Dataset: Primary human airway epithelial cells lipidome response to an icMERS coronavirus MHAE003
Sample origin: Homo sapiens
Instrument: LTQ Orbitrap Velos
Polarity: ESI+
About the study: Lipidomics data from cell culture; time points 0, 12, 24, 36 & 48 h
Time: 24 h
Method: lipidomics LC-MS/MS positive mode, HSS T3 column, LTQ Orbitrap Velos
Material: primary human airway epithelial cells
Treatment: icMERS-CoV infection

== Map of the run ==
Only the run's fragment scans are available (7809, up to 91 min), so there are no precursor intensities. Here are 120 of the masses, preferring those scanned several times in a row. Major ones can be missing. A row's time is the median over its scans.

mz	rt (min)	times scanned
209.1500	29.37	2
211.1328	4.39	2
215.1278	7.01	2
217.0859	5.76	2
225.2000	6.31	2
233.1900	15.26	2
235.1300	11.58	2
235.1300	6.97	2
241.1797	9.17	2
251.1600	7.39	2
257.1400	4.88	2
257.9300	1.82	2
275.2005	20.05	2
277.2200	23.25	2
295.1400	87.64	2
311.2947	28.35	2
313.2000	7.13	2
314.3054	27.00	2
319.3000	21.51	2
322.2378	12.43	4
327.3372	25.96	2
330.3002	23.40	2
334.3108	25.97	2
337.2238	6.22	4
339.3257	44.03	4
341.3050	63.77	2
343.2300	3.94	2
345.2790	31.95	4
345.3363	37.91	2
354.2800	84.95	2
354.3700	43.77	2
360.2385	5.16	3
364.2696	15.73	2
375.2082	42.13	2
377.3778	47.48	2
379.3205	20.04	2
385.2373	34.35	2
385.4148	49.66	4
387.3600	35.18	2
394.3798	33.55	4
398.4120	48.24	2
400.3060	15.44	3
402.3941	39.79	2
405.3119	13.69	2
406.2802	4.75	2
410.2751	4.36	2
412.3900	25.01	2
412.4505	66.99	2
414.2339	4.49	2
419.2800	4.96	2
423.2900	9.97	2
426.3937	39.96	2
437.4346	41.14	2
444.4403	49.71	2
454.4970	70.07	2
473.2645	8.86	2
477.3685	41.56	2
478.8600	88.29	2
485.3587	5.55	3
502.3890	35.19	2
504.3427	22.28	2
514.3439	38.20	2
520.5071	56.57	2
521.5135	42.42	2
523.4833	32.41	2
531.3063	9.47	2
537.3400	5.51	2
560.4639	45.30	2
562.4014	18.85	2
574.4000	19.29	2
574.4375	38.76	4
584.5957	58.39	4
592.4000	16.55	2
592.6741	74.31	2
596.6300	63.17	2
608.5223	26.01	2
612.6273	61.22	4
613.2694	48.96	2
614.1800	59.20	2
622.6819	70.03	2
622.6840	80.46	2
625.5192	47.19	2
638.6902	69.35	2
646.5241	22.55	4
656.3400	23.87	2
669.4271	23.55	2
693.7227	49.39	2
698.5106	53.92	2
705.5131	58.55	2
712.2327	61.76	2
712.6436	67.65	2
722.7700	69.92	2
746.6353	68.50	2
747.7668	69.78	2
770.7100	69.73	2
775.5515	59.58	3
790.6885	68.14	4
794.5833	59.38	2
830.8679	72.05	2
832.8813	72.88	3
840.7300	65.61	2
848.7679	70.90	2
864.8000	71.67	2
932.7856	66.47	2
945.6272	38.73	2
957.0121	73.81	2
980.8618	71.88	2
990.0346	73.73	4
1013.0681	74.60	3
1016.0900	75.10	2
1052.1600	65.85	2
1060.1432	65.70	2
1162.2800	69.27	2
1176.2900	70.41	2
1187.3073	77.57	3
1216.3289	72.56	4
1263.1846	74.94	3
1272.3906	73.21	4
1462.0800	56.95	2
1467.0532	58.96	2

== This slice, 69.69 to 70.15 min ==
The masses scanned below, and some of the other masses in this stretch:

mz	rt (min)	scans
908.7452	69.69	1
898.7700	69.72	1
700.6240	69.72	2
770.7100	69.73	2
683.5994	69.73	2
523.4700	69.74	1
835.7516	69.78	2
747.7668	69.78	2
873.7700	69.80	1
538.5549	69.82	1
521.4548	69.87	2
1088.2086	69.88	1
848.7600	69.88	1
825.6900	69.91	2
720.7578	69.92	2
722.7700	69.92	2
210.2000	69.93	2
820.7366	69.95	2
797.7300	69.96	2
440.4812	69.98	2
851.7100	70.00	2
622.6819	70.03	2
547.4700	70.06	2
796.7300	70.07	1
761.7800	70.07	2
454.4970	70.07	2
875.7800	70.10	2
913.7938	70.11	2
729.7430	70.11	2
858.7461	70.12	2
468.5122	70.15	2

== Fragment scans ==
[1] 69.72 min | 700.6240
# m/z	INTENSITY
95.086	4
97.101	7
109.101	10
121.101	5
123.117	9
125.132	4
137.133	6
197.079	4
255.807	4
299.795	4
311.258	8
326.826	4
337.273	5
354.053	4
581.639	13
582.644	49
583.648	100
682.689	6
By mass alone: 137.133 C10H17+, 123.117 C9H15+, 121.101 C9H13+, 109.101 C8H13+, 97.101 C7H13+.

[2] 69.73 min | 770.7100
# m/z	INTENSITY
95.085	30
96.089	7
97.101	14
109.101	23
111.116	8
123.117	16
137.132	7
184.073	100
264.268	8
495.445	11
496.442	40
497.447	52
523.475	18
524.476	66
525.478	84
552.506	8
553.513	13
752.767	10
By mass alone: 137.132 C10H17+, 123.117 C9H15+, 111.116 C8H15+, 109.101 C8H13+, 97.101 C7H13+, 95.085 C7H11+.

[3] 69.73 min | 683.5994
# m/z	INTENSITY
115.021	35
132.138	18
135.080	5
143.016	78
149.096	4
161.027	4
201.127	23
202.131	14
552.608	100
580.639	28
Best ion formula, uncertain: C42H83O4S+. This scan alone may not settle the call.

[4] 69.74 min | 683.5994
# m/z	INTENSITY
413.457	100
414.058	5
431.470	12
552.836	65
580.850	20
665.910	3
Best ion formula, uncertain: C42H83O4S+. This scan alone may not settle the call.

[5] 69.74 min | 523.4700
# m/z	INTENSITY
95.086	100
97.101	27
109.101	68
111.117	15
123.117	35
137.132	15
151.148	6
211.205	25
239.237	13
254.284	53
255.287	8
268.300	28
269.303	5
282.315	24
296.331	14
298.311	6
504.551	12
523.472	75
Best ion formula, uncertain: C33H63O4+.
Peak formulas, by exact mass: m/z 95.086 C7H11+; m/z 97.101 C7H13+; m/z 109.101 C8H13+; m/z 111.117 C8H15+; m/z 123.117 C9H15+; m/z 137.132 C10H17+; m/z 151.148 C11H19+; m/z 211.205 C14H27O+; m/z 239.237 C16H31O+; m/z 523.472 C33H63O4+ (precursor)

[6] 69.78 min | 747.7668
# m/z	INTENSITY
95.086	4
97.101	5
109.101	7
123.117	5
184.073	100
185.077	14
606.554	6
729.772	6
By mass alone: 109.101 C8H13+, 97.101 C7H13+.

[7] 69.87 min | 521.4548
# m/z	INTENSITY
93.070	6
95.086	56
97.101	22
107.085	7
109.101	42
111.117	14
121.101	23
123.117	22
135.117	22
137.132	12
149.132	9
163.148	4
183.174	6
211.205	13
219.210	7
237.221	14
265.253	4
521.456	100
Composition C33H61O4+; not identified further. Likely class: Glycerolipids.
Peak formulas, by exact mass: m/z 93.070 C7H9+; m/z 95.086 C7H11+; m/z 97.101 C7H13+; m/z 107.085 C8H11+; m/z 109.101 C8H13+; m/z 111.117 C8H15+; m/z 121.101 C9H13+; m/z 123.117 C9H15+; m/z 135.117 C10H15+; m/z 137.132 C10H17+; m/z 149.132 C11H17+; m/z 163.148 C12H19+; m/z 183.174 C12H23O+; m/z 211.205 C14H27O+; m/z 219.210 C16H27+; m/z 237.221 C16H29O+; m/z 265.253 C18H33O+; m/z 521.456 C33H61O4+ (precursor)

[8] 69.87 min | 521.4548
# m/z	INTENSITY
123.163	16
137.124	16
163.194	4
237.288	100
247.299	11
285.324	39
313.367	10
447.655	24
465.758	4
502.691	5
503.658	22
Composition C33H61O4+; not identified further. This scan alone may not settle the call.

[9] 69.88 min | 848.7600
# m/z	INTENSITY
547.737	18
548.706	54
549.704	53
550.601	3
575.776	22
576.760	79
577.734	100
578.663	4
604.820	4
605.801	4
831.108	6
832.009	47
Best ion formula, uncertain: C53H100NO6+. What was isolated is the M+2 isotope of that ion.

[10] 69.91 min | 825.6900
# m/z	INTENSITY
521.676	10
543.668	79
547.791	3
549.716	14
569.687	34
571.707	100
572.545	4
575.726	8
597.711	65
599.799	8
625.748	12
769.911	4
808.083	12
Composition C51H94NaO6+; not identified further. This scan alone may not settle the call.

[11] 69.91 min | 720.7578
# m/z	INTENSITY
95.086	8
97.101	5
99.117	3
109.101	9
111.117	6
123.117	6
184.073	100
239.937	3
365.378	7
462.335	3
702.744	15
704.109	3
By mass alone: 123.117 C9H15+, 111.117 C8H15+, 109.101 C8H13+, 97.101 C7H13+, 95.086 C7H11+.

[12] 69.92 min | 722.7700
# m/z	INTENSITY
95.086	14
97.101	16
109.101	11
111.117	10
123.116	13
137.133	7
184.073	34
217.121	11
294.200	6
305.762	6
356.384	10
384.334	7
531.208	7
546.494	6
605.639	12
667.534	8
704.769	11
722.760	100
By mass alone: 137.133 C10H17+, 123.116 C9H15+, 111.117 C8H15+, 109.101 C8H13+, 97.101 C7H13+, 95.086 C7H11+.

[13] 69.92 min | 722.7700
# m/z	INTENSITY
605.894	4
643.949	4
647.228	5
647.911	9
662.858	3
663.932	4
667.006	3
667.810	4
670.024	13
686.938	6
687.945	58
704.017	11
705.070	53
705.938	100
Best ion formula, uncertain: C48H100NO2+. This scan alone may not settle the call. Some main peaks are unassigned, so the spectrum may be mixed.

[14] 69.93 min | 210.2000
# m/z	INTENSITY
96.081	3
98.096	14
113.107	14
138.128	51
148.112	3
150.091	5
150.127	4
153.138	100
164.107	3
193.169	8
Unassigned.

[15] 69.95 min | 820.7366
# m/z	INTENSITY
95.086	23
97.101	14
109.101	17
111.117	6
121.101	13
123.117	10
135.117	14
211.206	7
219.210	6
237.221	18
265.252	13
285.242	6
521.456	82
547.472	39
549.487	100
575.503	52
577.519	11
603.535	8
Level 3: TG 48:2 | C51H94O6 | [M+NH4]+. Only the total of carbons and double bonds is known.
Peak formulas, by exact mass: m/z 95.086 C7H11+; m/z 97.101 C7H13+; m/z 109.101 C8H13+; m/z 111.117 C8H15+; m/z 121.101 C9H13+; m/z 123.117 C9H15+; m/z 135.117 C10H15+; m/z 211.206 C14H27O+; m/z 219.210 C16H27+; m/z 237.221 C16H29O+; m/z 265.252 C18H33O+; m/z 285.242 C17H33O3+; m/z 521.456 C33H61O4+; m/z 547.472 C35H63O4+; m/z 549.487 C35H65O4+; m/z 575.503 C37H67O4+; m/z 577.519 C37H69O4+; m/z 603.535 C39H71O4+

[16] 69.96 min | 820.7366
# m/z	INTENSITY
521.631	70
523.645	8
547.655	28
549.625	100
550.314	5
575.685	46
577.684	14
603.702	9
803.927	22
Best ion formula, uncertain: C51H98NO6+.

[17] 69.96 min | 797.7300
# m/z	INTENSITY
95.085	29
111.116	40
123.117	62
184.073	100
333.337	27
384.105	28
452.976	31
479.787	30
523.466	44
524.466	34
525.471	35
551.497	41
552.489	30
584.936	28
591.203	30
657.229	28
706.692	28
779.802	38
By mass alone: 123.117 C9H15+, 111.116 C8H15+, 95.085 C7H11+.

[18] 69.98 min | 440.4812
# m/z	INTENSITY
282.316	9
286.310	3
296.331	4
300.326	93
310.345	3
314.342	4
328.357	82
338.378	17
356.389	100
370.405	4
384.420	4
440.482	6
Best ion formula, uncertain: C29H62NO+. This scan alone may not settle the call.
Peak formulas, by exact mass: m/z 282.316 C19H40N+ (loss of C10H22O); m/z 300.326 C19H42NO+ (loss of C10H20); m/z 328.357 C21H46NO+ (loss of C8H16); m/z 338.378 C23H48N+ (loss of C6H14O); m/z 356.389 C23H50NO+ (loss of C6H12); m/z 370.405 C24H52NO+ (loss of C5H10); m/z 384.420 C25H54NO+ (loss of C4H8); m/z 440.482 C29H62NO+ (precursor)

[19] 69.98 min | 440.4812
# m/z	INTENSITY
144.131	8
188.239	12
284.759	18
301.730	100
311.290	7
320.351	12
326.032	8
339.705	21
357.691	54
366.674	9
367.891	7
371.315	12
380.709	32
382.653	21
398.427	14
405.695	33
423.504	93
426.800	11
Best ion formula, uncertain: C29H62NO+. This scan alone may not settle the call. Some main peaks are unassigned, so the spectrum may be mixed.

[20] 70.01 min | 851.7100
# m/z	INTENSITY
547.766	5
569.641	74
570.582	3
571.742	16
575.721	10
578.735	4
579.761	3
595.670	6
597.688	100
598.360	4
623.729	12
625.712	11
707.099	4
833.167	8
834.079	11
Composition C53H96NaO6+; not identified further. This scan alone may not settle the call.

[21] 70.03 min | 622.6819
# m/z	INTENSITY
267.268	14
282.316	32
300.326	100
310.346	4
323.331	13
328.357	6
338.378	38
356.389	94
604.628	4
Likely inorganic or metal-containing ion. This scan alone may not settle the call.

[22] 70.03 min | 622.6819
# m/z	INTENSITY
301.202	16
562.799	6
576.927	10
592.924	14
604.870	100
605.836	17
Likely inorganic or metal-containing ion. This scan alone may not settle the call.

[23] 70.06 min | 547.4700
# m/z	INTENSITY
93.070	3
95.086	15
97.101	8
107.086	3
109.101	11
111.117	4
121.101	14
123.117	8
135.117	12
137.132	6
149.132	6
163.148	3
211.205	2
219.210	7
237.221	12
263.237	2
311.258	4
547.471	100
Composition C35H63O4+; not identified further.
Peak formulas, by exact mass: m/z 93.070 C7H9+; m/z 95.086 C7H11+; m/z 97.101 C7H13+; m/z 107.086 C8H11+; m/z 109.101 C8H13+; m/z 111.117 C8H15+; m/z 121.101 C9H13+; m/z 123.117 C9H15+; m/z 135.117 C10H15+; m/z 137.132 C10H17+; m/z 149.132 C11H17+; m/z 163.148 C12H19+; m/z 211.205 C14H27O+; m/z 219.210 C16H27+; m/z 237.221 C16H29O+; m/z 263.237 C18H31O+; m/z 311.258 C19H35O3+; m/z 547.471 C35H63O4+ (precursor)

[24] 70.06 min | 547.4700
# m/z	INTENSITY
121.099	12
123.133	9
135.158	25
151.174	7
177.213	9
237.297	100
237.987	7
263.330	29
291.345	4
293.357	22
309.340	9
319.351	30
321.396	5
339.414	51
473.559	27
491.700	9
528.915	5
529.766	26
Composition C35H63O4+; not identified further. This scan alone may not settle the call.

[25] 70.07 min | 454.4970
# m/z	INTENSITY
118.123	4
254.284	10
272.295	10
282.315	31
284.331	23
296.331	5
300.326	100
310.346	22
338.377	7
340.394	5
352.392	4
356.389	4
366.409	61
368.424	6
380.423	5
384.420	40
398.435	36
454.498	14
Composition C30H64NO+; not identified further.
Peak formulas, by exact mass: m/z 254.284 C17H36N+; m/z 272.295 C17H38NO+ (loss of C13H26); m/z 282.315 C19H40N+ (loss of C11H24O); m/z 284.331 C19H42N+ (loss of C11H22O); m/z 296.331 C20H42N+ (loss of C10H22O); m/z 300.326 C19H42NO+ (loss of C11H22); m/z 310.346 C21H44N+ (loss of C9H20O); m/z 338.377 C23H48N+ (loss of C7H16O); m/z 340.394 C23H50N+ (loss of C7H14O); m/z 352.392 C24H50N+ (loss of C6H14O); m/z 356.389 C23H50NO+ (loss of C7H14); m/z 366.409 C25H52N+ (loss of C5H12O); m/z 368.424 C25H54N+ (loss of C5H10O); m/z 380.423 C26H54N+ (loss of C4H10O); m/z 384.420 C25H54NO+ (loss of C5H10); m/z 398.435 C26H56NO+ (loss of C4H8); m/z 454.498 C30H64NO+ (precursor)

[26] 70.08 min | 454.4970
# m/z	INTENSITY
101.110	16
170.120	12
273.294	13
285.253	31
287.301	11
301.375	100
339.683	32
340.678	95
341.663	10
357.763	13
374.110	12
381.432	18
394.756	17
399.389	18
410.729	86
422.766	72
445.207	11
Composition C30H64NO+; not identified further. This scan alone may not settle the call.

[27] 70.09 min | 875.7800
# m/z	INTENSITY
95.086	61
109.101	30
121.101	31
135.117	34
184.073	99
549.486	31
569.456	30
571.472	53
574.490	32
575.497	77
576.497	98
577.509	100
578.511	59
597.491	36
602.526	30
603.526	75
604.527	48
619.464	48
By mass alone: 135.117 C10H15+, 121.101 C9H13+, 109.101 C8H13+, 95.086 C7H11+.

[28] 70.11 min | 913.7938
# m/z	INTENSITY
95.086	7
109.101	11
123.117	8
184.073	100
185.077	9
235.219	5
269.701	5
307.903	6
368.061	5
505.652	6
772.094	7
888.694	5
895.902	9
By mass alone: 123.117 C9H15+, 109.101 C8H13+, 95.086 C7H11+.

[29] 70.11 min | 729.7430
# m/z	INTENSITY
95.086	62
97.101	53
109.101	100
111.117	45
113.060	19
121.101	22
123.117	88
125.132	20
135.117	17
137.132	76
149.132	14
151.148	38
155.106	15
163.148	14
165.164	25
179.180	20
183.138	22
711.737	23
Candidate ion formulas, none certain: C50H97O2+ 0.33. Neutral losses: H2O to 711.737. By mass alone: 165.164 C12H21+, 163.148 C12H19+, 151.148 C11H19+, 149.132 C11H17+, 137.132 C10H17+, 135.117 C10H15+, 125.132 C9H17+, 123.117 C9H15+, 121.101 C9H13+, 111.117 C8H15+, 109.101 C8H13+, 97.101 C7H13+, 95.086 C7H11+.

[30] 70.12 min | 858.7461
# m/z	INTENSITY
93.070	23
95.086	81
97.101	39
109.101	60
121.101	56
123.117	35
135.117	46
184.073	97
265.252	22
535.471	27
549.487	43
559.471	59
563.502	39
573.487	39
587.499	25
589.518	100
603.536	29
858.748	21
By mass alone: 135.117 C10H15+, 123.117 C9H15+, 121.101 C9H13+, 109.101 C8H13+, 97.101 C7H13+, 95.086 C7H11+, 93.070 C7H9+.

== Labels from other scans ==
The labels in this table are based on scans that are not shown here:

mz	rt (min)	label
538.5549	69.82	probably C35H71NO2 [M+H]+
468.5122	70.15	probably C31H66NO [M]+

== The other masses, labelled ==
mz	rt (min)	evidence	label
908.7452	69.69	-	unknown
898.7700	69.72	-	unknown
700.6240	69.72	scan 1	unknown
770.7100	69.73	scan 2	unknown
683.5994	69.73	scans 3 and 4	tentatively C42H83O4S+
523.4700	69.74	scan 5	tentatively C33H63O4+
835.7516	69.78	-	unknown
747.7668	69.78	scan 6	unknown
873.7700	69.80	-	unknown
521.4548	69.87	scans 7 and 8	C33H61O4+
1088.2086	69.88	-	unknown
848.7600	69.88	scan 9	perhaps an isotope peak of C53H100NO6+
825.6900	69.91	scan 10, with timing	probably [M+Na]+ of the molecule that gives 820.7366 (TG 48:2)
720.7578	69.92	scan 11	unknown
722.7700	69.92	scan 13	tentatively C48H100NO2+ (the spectrum may be mixed)
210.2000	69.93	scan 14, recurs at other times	unknown (perhaps background, or a peak's tail)
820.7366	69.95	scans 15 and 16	TG 48:2, C51H94O6 [M+NH4]+
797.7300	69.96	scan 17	unknown
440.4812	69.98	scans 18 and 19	tentatively C29H62NO+
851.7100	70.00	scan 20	probably C53H96NaO6+
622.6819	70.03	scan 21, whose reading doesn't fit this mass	unknown
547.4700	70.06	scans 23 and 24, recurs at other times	C35H63O4+ (perhaps background, or a peak's tail)
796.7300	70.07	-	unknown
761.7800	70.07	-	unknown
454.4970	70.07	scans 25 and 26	C30H64NO+
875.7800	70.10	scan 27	unknown
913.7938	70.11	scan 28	unknown
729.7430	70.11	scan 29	unknown
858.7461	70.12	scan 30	unknown

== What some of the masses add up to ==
- At 69.95 min, 2 masses probably come from one molecule, TG 48:2 (C51H94O6): 820.7366 [M+NH4]+ and 825.6900 [M+Na]+.